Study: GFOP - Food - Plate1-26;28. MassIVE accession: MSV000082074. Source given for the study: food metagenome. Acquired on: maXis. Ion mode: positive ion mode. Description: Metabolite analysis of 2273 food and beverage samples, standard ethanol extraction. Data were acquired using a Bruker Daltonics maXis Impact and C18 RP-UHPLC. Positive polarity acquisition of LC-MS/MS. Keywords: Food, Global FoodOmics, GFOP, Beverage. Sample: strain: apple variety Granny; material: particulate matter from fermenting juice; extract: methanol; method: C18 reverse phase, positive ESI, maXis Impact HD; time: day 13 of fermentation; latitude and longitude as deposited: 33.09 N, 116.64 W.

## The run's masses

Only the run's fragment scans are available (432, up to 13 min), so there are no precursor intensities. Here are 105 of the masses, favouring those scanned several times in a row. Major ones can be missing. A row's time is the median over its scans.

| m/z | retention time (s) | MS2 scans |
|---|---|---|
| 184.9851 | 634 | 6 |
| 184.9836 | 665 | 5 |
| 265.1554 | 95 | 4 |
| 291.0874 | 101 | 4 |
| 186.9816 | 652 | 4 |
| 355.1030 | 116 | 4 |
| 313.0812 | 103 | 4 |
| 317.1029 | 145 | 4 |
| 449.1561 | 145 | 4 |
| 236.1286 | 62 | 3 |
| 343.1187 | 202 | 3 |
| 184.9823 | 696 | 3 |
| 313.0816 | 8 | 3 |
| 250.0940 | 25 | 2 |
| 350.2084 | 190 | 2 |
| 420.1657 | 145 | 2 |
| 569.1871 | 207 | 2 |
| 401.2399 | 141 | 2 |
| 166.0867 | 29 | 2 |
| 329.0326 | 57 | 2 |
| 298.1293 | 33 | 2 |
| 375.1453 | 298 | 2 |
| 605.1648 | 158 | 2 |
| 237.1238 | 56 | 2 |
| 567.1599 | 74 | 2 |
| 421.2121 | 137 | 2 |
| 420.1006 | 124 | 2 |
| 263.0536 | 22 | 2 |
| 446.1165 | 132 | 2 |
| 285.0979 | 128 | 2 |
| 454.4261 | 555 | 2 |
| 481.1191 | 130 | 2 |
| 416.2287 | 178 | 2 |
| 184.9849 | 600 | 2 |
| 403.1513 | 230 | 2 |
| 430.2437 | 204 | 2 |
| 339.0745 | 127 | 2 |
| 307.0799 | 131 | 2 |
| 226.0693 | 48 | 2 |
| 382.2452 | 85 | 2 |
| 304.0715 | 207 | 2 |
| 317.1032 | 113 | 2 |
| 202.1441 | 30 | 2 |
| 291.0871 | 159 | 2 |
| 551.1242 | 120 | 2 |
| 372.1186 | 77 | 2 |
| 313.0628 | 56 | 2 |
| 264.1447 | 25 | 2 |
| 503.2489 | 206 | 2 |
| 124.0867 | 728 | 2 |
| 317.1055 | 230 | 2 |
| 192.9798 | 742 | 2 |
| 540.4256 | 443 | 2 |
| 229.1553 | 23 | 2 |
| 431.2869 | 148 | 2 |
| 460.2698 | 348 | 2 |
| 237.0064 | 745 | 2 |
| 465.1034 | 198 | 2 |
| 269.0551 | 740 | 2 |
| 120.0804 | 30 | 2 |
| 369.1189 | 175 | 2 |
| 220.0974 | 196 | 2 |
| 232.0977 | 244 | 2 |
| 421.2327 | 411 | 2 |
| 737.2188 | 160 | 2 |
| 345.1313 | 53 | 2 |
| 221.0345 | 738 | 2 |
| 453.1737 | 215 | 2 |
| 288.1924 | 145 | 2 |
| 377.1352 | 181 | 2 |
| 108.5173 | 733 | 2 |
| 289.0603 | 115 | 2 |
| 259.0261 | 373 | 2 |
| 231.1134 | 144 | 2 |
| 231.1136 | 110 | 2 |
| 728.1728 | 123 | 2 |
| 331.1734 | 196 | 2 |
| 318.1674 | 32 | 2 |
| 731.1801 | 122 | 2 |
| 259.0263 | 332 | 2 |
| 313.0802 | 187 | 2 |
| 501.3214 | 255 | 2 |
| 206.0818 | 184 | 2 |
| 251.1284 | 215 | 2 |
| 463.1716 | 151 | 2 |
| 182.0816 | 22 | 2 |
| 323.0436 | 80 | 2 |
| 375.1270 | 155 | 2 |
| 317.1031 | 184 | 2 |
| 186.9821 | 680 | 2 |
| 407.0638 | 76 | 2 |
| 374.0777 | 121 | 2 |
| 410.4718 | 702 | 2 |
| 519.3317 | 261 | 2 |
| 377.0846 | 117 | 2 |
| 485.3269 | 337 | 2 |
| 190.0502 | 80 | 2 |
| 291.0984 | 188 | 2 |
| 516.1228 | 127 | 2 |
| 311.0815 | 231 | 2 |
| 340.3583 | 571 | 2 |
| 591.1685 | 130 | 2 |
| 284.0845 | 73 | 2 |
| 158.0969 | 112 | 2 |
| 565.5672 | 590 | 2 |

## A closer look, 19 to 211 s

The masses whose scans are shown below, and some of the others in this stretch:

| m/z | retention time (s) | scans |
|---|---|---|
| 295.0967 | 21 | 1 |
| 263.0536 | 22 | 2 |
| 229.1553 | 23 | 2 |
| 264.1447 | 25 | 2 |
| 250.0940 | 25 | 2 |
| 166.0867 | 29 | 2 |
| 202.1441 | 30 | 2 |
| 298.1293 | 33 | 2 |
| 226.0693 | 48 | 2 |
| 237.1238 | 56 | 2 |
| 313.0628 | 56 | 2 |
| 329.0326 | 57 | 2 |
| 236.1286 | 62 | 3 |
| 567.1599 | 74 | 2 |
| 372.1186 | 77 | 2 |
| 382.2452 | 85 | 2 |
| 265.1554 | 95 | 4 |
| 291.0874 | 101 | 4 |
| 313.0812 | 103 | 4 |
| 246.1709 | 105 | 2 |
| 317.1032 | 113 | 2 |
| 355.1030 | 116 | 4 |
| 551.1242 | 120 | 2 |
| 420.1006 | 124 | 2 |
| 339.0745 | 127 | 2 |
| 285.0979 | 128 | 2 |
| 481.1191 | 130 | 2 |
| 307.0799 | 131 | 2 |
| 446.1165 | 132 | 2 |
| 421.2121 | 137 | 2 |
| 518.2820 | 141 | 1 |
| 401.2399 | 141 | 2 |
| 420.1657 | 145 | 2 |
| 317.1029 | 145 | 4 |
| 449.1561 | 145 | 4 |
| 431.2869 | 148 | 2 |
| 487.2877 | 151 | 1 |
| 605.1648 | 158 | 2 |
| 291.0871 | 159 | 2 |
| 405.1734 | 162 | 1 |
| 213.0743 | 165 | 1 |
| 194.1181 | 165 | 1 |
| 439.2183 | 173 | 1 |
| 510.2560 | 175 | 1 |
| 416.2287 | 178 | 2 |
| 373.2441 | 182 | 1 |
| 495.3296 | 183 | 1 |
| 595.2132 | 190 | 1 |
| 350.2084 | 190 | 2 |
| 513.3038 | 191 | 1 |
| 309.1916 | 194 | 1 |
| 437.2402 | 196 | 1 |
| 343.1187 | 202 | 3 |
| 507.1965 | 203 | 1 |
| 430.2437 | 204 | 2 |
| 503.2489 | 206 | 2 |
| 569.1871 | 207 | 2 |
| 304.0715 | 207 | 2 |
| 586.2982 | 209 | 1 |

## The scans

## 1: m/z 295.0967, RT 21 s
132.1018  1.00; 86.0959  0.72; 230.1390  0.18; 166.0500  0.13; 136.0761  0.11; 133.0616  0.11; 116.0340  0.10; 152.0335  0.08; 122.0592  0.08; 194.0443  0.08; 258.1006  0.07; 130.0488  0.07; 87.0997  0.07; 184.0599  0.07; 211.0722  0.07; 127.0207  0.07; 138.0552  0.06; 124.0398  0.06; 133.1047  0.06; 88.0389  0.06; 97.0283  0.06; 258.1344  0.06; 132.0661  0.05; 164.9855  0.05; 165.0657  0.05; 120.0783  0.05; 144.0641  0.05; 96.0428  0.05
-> Fragments with one fitting formula: 138.0552 C7H8NO2+, 136.0761 C8H10NO+, 132.1018 C6H14NO2+, 116.0340 C4H6NO3+, 86.0959 C5H12N+. Ranked ion formulas (unconfirmed): C10H19N2O6S+, score 0.21.

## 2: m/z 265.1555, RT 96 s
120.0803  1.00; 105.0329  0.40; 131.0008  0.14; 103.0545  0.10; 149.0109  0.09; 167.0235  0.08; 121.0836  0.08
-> Fragment formulas: 120.0803 C8H10N+, 105.0329 C7H5O+. Likely formula C14H20N2O3 ([M+H]+, ion C14H21N2O3+). Likely class: Carboxylic acids and derivatives.

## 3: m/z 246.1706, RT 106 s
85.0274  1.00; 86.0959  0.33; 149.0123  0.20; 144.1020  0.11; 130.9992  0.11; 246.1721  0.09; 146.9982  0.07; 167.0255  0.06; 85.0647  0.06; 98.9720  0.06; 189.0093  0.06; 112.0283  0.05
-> Assigned product ions: 144.1020 C7H14NO2+, 86.0959 C5H12N+, 85.0647 C5H9O+, 85.0274 C4H5O2+. Ion formula C12H24NO4+; adduct and structure open.

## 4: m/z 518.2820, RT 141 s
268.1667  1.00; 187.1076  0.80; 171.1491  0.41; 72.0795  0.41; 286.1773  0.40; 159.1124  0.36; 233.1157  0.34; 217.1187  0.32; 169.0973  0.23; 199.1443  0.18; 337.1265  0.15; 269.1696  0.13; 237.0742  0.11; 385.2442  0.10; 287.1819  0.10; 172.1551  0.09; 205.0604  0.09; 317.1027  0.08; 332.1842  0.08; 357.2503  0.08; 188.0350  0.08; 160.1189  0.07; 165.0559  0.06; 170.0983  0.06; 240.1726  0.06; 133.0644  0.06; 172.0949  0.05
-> Likely formula C22H39N5O9 ([M+H]+, ion C22H40N5O9+).
Structure candidates for C22H39N5O9 [M+H]+, most likely first: CC(C)C(N)C(=O)NC(CO)C(=O)NC(C(=O)NC(C(=O)NC(CC(=O)O)C(=O)O)C(C)C)C(C)C (in silico) (0.11); CC(C)C(NC(=O)C(N)CO)C(=O)NC(C(=O)NC(C(=O)NC(CC(=O)O)C(=O)O)C(C)C)C(C)C (in silico) (0.05); other (0.84)

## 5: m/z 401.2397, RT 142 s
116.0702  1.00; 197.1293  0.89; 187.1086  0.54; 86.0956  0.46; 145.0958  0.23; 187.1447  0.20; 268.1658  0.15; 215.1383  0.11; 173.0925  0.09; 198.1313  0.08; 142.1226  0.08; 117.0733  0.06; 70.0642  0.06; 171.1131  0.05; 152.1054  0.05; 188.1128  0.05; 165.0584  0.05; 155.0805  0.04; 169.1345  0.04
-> Fragment formulas: 268.1658 C13H22N3O3+, 215.1383 C10H19N2O3+, 187.1447 C9H19N2O2+, 173.0925 C7H13N2O3+, 116.0702 C5H10NO2+, 86.0956 C5H12N+. Likely formula C18H32N4O6 ([M+H]+, ion C18H33N4O6+). Likely class: Polypeptides.
Structure candidates for C18H32N4O6 [M+H]+, most likely first: CC(C)CC(N)C(=O)NC(C(=O)NC(C)C(=O)N1CCCC1C(=O)O)C(C)O (in silico) (0.13); CCC(C)C(N)C(=O)NC(C(=O)NC(C)C(=O)N1CCCC1C(=O)O)C(C)O (in silico) (0.06); other (0.81)

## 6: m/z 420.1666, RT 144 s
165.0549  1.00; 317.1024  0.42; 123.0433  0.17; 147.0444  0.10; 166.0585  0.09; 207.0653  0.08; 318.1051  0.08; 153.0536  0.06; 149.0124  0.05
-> Peaks explained: 317.1024 C17H17O6+, 165.0549 C9H9O3+, 123.0433 C7H7O2+. Ion formula C21H26NO8+; adduct and structure open.

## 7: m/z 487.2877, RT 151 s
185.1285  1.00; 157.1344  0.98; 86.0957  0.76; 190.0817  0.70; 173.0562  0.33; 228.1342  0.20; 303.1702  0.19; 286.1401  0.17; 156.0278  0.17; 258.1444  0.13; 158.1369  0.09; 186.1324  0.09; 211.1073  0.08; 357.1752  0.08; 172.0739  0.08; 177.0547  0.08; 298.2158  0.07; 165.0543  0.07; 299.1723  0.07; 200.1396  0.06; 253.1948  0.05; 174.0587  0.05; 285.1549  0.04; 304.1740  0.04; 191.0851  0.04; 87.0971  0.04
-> Peaks explained: 228.1342 C10H18N3O3+, 190.0817 C6H12N3O4+, 185.1285 C9H17N2O2+, 86.0957 C5H12N+. Likely formula C21H38N6O7 ([M+H]+, ion C21H39N6O7+). Likely class: Polypeptides.

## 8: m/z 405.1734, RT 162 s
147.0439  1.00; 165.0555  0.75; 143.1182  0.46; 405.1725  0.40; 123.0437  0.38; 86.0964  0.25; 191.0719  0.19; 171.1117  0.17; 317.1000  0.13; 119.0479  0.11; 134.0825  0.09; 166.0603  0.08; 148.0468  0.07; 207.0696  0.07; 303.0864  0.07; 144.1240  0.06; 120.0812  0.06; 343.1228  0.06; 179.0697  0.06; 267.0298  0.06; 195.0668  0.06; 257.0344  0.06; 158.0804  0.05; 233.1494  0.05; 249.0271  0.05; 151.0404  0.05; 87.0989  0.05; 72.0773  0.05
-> Fragments with one fitting formula: 143.1182 C7H15N2O+, 123.0437 C7H7O2+, 120.0812 C8H10N+, 86.0964 C5H12N+.

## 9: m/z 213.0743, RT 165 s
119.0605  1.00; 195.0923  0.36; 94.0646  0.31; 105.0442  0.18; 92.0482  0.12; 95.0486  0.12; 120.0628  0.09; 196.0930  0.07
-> Fragments with one fitting formula: 119.0605 C7H7N2+, 105.0442 C6H5N2+, 94.0646 C6H8N+.

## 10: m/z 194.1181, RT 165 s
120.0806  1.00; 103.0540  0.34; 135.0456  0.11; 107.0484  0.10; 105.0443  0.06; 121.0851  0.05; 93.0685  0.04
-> Precursor loses C3H9NO2 to 103.0540. Peaks explained: 120.0806 C8H10N+, 103.0540 C8H7+. [M+H]+ of C11H15NO2; best candidate, uncertain: Ethyl L-phenylalanate, CCOC(=O)C(N)Cc1ccccc1.
Structure candidates for C11H15NO2 [M+H]+, most likely first: Ethyl L-phenylalanate, CCOC(=O)C(N)Cc1ccccc1 (0.63); other (0.37)

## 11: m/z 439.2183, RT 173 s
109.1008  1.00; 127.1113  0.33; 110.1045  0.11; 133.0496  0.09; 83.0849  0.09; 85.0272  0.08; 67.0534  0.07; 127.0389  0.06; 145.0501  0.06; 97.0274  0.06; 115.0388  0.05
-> Assigned product ions: 133.0496 C5H9O4+, 127.1113 C8H15O+, 109.1008 C8H13+, 83.0849 C6H11+. Likely formula C19H34O11 ([M+H]+, ion C19H35O11+). Likely class: Fatty Acyls.

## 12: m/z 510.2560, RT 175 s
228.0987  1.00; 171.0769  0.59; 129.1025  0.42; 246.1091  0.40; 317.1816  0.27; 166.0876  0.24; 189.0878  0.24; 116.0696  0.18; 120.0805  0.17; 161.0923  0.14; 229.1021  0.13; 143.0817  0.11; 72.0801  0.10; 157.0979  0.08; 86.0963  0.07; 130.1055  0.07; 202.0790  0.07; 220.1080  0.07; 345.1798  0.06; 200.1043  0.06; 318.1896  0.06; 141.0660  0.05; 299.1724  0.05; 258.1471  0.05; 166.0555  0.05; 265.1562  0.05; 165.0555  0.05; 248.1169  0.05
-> Peaks explained: 171.0769 C7H11N2O3+, 129.1025 C6H13N2O+. Likely formula C23H35N5O8 ([M+H]+, ion C23H36N5O8+). Likely class: Polypeptides.
Structure candidates for C23H35N5O8 [M+H]+, most likely first: CC(C)C(NC(=O)CNC(=O)C(NC(=O)C(N)CO)C(C)O)C(=O)NC(Cc1ccccc1)C(=O)O (in silico) (0.15); other (0.85)

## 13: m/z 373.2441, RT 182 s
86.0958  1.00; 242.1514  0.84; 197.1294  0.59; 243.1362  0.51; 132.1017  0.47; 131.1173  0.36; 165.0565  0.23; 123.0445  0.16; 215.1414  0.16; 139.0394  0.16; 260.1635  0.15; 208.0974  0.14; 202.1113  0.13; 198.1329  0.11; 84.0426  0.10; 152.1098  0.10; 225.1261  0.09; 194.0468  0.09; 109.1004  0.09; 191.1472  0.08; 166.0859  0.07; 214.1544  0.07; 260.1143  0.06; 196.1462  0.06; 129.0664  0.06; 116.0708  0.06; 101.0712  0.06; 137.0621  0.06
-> Peaks explained: 132.1017 C6H14NO2+, 86.0958 C5H12N+. Likely formula C17H32N4O5 ([M+H]+, ion C17H33N4O5+).

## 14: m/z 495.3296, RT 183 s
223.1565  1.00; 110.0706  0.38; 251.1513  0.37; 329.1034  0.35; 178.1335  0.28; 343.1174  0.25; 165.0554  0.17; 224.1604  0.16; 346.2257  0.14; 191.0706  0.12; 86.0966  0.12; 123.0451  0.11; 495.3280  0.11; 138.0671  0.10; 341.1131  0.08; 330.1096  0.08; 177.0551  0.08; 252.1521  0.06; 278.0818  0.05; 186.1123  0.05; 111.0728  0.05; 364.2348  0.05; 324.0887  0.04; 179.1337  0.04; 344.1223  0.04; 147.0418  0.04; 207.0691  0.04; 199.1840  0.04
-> Fragment formulas: 346.2257 C23H28N3+, 191.0706 C11H11O3+, 178.1335 C10H16N3+, 177.0551 C10H9O3+, 110.0706 C5H8N3+, 86.0966 C5H12N+. Likely formula C24H42N6O5 ([M+H]+, ion C24H43N6O5+).

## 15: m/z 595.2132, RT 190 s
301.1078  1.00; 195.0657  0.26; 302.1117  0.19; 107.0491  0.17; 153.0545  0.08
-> Fragments with one fitting formula: 153.0545 C8H9O3+, 107.0491 C7H7O+.

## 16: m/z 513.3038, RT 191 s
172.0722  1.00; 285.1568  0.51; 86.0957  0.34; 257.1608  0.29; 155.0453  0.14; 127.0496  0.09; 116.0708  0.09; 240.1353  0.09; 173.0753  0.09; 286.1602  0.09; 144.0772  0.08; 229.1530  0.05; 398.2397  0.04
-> Assigned product ions: 257.1608 C11H21N4O3+, 172.0722 C6H10N3O3+, 155.0453 C6H7N2O3+, 127.0496 C5H7N2O2+, 116.0708 C5H10NO2+, 86.0957 C5H12N+. Likely formula C23H40N6O7 ([M+H]+, ion C23H41N6O7+). Likely class: Polypeptides.

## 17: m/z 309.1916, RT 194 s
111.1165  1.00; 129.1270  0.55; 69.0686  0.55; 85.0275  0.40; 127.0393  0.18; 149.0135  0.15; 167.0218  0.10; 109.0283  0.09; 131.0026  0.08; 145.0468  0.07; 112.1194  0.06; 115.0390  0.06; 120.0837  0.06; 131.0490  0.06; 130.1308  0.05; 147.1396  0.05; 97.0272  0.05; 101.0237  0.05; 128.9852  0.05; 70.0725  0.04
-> Peaks explained: 129.1270 C8H17O+, 127.0393 C6H7O3+, 111.1165 C8H15+, 85.0275 C4H5O2+. Likely formula C14H28O7 ([M+H]+, ion C14H29O7+). Likely class: Fatty Acyls.

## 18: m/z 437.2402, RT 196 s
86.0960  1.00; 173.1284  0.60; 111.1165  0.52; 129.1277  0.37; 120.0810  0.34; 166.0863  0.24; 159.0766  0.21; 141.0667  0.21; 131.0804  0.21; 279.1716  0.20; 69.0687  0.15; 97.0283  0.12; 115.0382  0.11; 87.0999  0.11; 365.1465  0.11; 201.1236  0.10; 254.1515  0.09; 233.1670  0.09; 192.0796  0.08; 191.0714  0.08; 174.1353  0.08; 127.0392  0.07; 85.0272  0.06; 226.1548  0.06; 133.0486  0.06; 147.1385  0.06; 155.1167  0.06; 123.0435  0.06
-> Assigned product ions: 173.1284 C8H17N2O2+, 166.0863 C9H12NO2+, 129.1277 C8H17O+, 120.0810 C8H10N+, 111.1165 C8H15+, 86.0960 C5H12N+. Likely formula C21H32N4O6 ([M+H]+, ion C21H33N4O6+). Likely class: Polypeptides.
Structure candidates for C21H32N4O6 [M+H]+, most likely first: CCC(C)C(NC(=O)C(CO)NC(=O)C(C)N)C(=O)NC(Cc1ccccc1)C(=O)O (in silico) (0.12); CC(C)CC(NC(=O)C(CO)NC(=O)C(C)N)C(=O)NC(Cc1ccccc1)C(=O)O (in silico) (0.03); other (0.85)

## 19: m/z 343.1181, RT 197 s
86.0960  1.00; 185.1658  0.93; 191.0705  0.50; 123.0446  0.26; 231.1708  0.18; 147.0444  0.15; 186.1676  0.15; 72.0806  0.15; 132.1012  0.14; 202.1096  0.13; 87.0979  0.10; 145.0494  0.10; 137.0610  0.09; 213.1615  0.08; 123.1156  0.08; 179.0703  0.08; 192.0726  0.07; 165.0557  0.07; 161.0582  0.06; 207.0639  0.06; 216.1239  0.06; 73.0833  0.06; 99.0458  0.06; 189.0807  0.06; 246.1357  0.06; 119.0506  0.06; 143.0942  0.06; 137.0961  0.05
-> Fragments with one fitting formula: 137.0961 C9H13O+, 123.0446 C7H7O2+, 86.0960 C5H12N+, 72.0806 C4H10N+.

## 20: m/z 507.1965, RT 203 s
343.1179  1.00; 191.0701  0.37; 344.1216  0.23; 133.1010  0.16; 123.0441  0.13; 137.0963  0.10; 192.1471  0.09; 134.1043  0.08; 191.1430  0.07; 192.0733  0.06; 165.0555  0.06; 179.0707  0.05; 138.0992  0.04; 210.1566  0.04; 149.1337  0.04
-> Fragments with one fitting formula: 137.0963 C9H13O+, 133.1010 C10H13+, 123.0441 C7H7O2+.

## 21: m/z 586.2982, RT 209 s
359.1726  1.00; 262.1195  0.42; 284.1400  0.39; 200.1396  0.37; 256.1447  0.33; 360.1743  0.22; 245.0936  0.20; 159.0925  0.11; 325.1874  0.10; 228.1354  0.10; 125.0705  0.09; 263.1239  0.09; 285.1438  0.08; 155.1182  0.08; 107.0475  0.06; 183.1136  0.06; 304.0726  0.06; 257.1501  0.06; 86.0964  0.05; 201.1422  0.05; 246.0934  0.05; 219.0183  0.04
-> Fragment formulas: 256.1447 C15H18N3O+, 200.1396 C9H18N3O2+. Likely formula C28H39N7O7 ([M+H]+, ion C28H40N7O7+).
Structure candidates for C28H39N7O7 [M+H]+, most likely first: CCC(C)C(NC(=O)C(N)CC(N)=O)C(=O)N1CCCC1C(=O)NC(Cc1c[nH]c2ccccc12)C(=O)NCC(=O)O (in silico) (0.09); CC(C)CC(NC(=O)C(N)CC(N)=O)C(=O)N1CCCC1C(=O)NC(Cc1c[nH]c2ccccc12)C(=O)NCC(=O)O (in silico) (0.04); other (0.87)

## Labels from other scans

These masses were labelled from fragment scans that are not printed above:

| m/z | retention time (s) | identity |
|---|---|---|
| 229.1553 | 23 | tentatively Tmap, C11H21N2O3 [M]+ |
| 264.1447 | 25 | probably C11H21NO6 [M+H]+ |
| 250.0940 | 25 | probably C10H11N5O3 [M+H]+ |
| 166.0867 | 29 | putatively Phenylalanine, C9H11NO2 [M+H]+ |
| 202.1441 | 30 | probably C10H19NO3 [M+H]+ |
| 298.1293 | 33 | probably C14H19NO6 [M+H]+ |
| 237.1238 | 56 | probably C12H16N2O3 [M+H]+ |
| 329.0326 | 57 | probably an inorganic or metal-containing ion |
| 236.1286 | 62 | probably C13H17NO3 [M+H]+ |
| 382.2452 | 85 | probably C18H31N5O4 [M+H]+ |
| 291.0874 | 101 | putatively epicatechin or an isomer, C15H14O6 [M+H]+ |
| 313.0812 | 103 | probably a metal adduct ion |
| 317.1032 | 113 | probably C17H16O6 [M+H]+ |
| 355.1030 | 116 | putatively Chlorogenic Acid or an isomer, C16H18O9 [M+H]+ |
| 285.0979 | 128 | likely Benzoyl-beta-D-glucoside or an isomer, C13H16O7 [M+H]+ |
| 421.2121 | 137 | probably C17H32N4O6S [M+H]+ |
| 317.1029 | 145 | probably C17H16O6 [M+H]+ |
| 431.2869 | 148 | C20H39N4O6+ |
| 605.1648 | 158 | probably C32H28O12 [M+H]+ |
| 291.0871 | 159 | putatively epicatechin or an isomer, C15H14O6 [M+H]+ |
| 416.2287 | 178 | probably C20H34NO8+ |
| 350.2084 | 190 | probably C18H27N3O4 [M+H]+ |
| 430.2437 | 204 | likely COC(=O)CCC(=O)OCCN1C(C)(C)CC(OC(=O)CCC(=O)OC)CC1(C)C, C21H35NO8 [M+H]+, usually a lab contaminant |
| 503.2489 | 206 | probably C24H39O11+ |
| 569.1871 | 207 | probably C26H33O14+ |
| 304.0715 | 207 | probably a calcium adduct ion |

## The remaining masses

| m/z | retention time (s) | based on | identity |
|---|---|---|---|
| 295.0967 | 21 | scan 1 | unknown |
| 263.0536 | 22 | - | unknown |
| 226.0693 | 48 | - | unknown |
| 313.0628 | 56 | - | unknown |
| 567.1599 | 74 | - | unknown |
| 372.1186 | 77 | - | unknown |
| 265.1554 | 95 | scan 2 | probably C14H20N2O3 [M+H]+ |
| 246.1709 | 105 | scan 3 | C12H24NO4+ |
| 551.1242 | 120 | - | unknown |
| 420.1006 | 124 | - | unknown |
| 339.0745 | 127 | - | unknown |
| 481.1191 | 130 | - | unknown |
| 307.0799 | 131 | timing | probably [M+Na]+ of the molecule that gives 285.0979 (likely Benzoyl-beta-D-glucoside or an isomer) |
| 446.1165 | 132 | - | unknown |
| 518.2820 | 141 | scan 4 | probably C22H39N5O9 [M+H]+ |
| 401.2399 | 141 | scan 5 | probably C18H32N4O6 [M+H]+ |
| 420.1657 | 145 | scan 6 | C21H26NO8+ |
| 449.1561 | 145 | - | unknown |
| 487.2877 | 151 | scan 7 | probably C21H38N6O7 [M+H]+ |
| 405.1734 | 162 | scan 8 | unknown |
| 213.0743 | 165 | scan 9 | unknown |
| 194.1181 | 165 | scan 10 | tentatively Ethyl L-phenylalanate, C11H15NO2 [M+H]+ |
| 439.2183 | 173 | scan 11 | probably C19H34O11 [M+H]+ |
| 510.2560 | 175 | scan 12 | probably C23H35N5O8 [M+H]+ |
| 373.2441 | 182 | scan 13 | probably C17H32N4O5 [M+H]+ |
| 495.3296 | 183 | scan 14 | probably C24H42N6O5 [M+H]+ |
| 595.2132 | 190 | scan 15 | unknown |
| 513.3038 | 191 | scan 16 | probably C23H40N6O7 [M+H]+ |
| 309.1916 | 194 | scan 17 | probably C14H28O7 [M+H]+ |
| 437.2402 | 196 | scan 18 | probably C21H32N4O6 [M+H]+ |
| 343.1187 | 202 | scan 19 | unknown |
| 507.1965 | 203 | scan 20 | unknown |
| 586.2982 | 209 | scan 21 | probably C28H39N7O7 [M+H]+ |

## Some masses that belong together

- At 128 s, 2 masses probably come from one molecule, likely Benzoyl-beta-D-glucoside or an isomer (C13H16O7): 285.0979 [M+H]+ and 307.0799 [M+Na]+.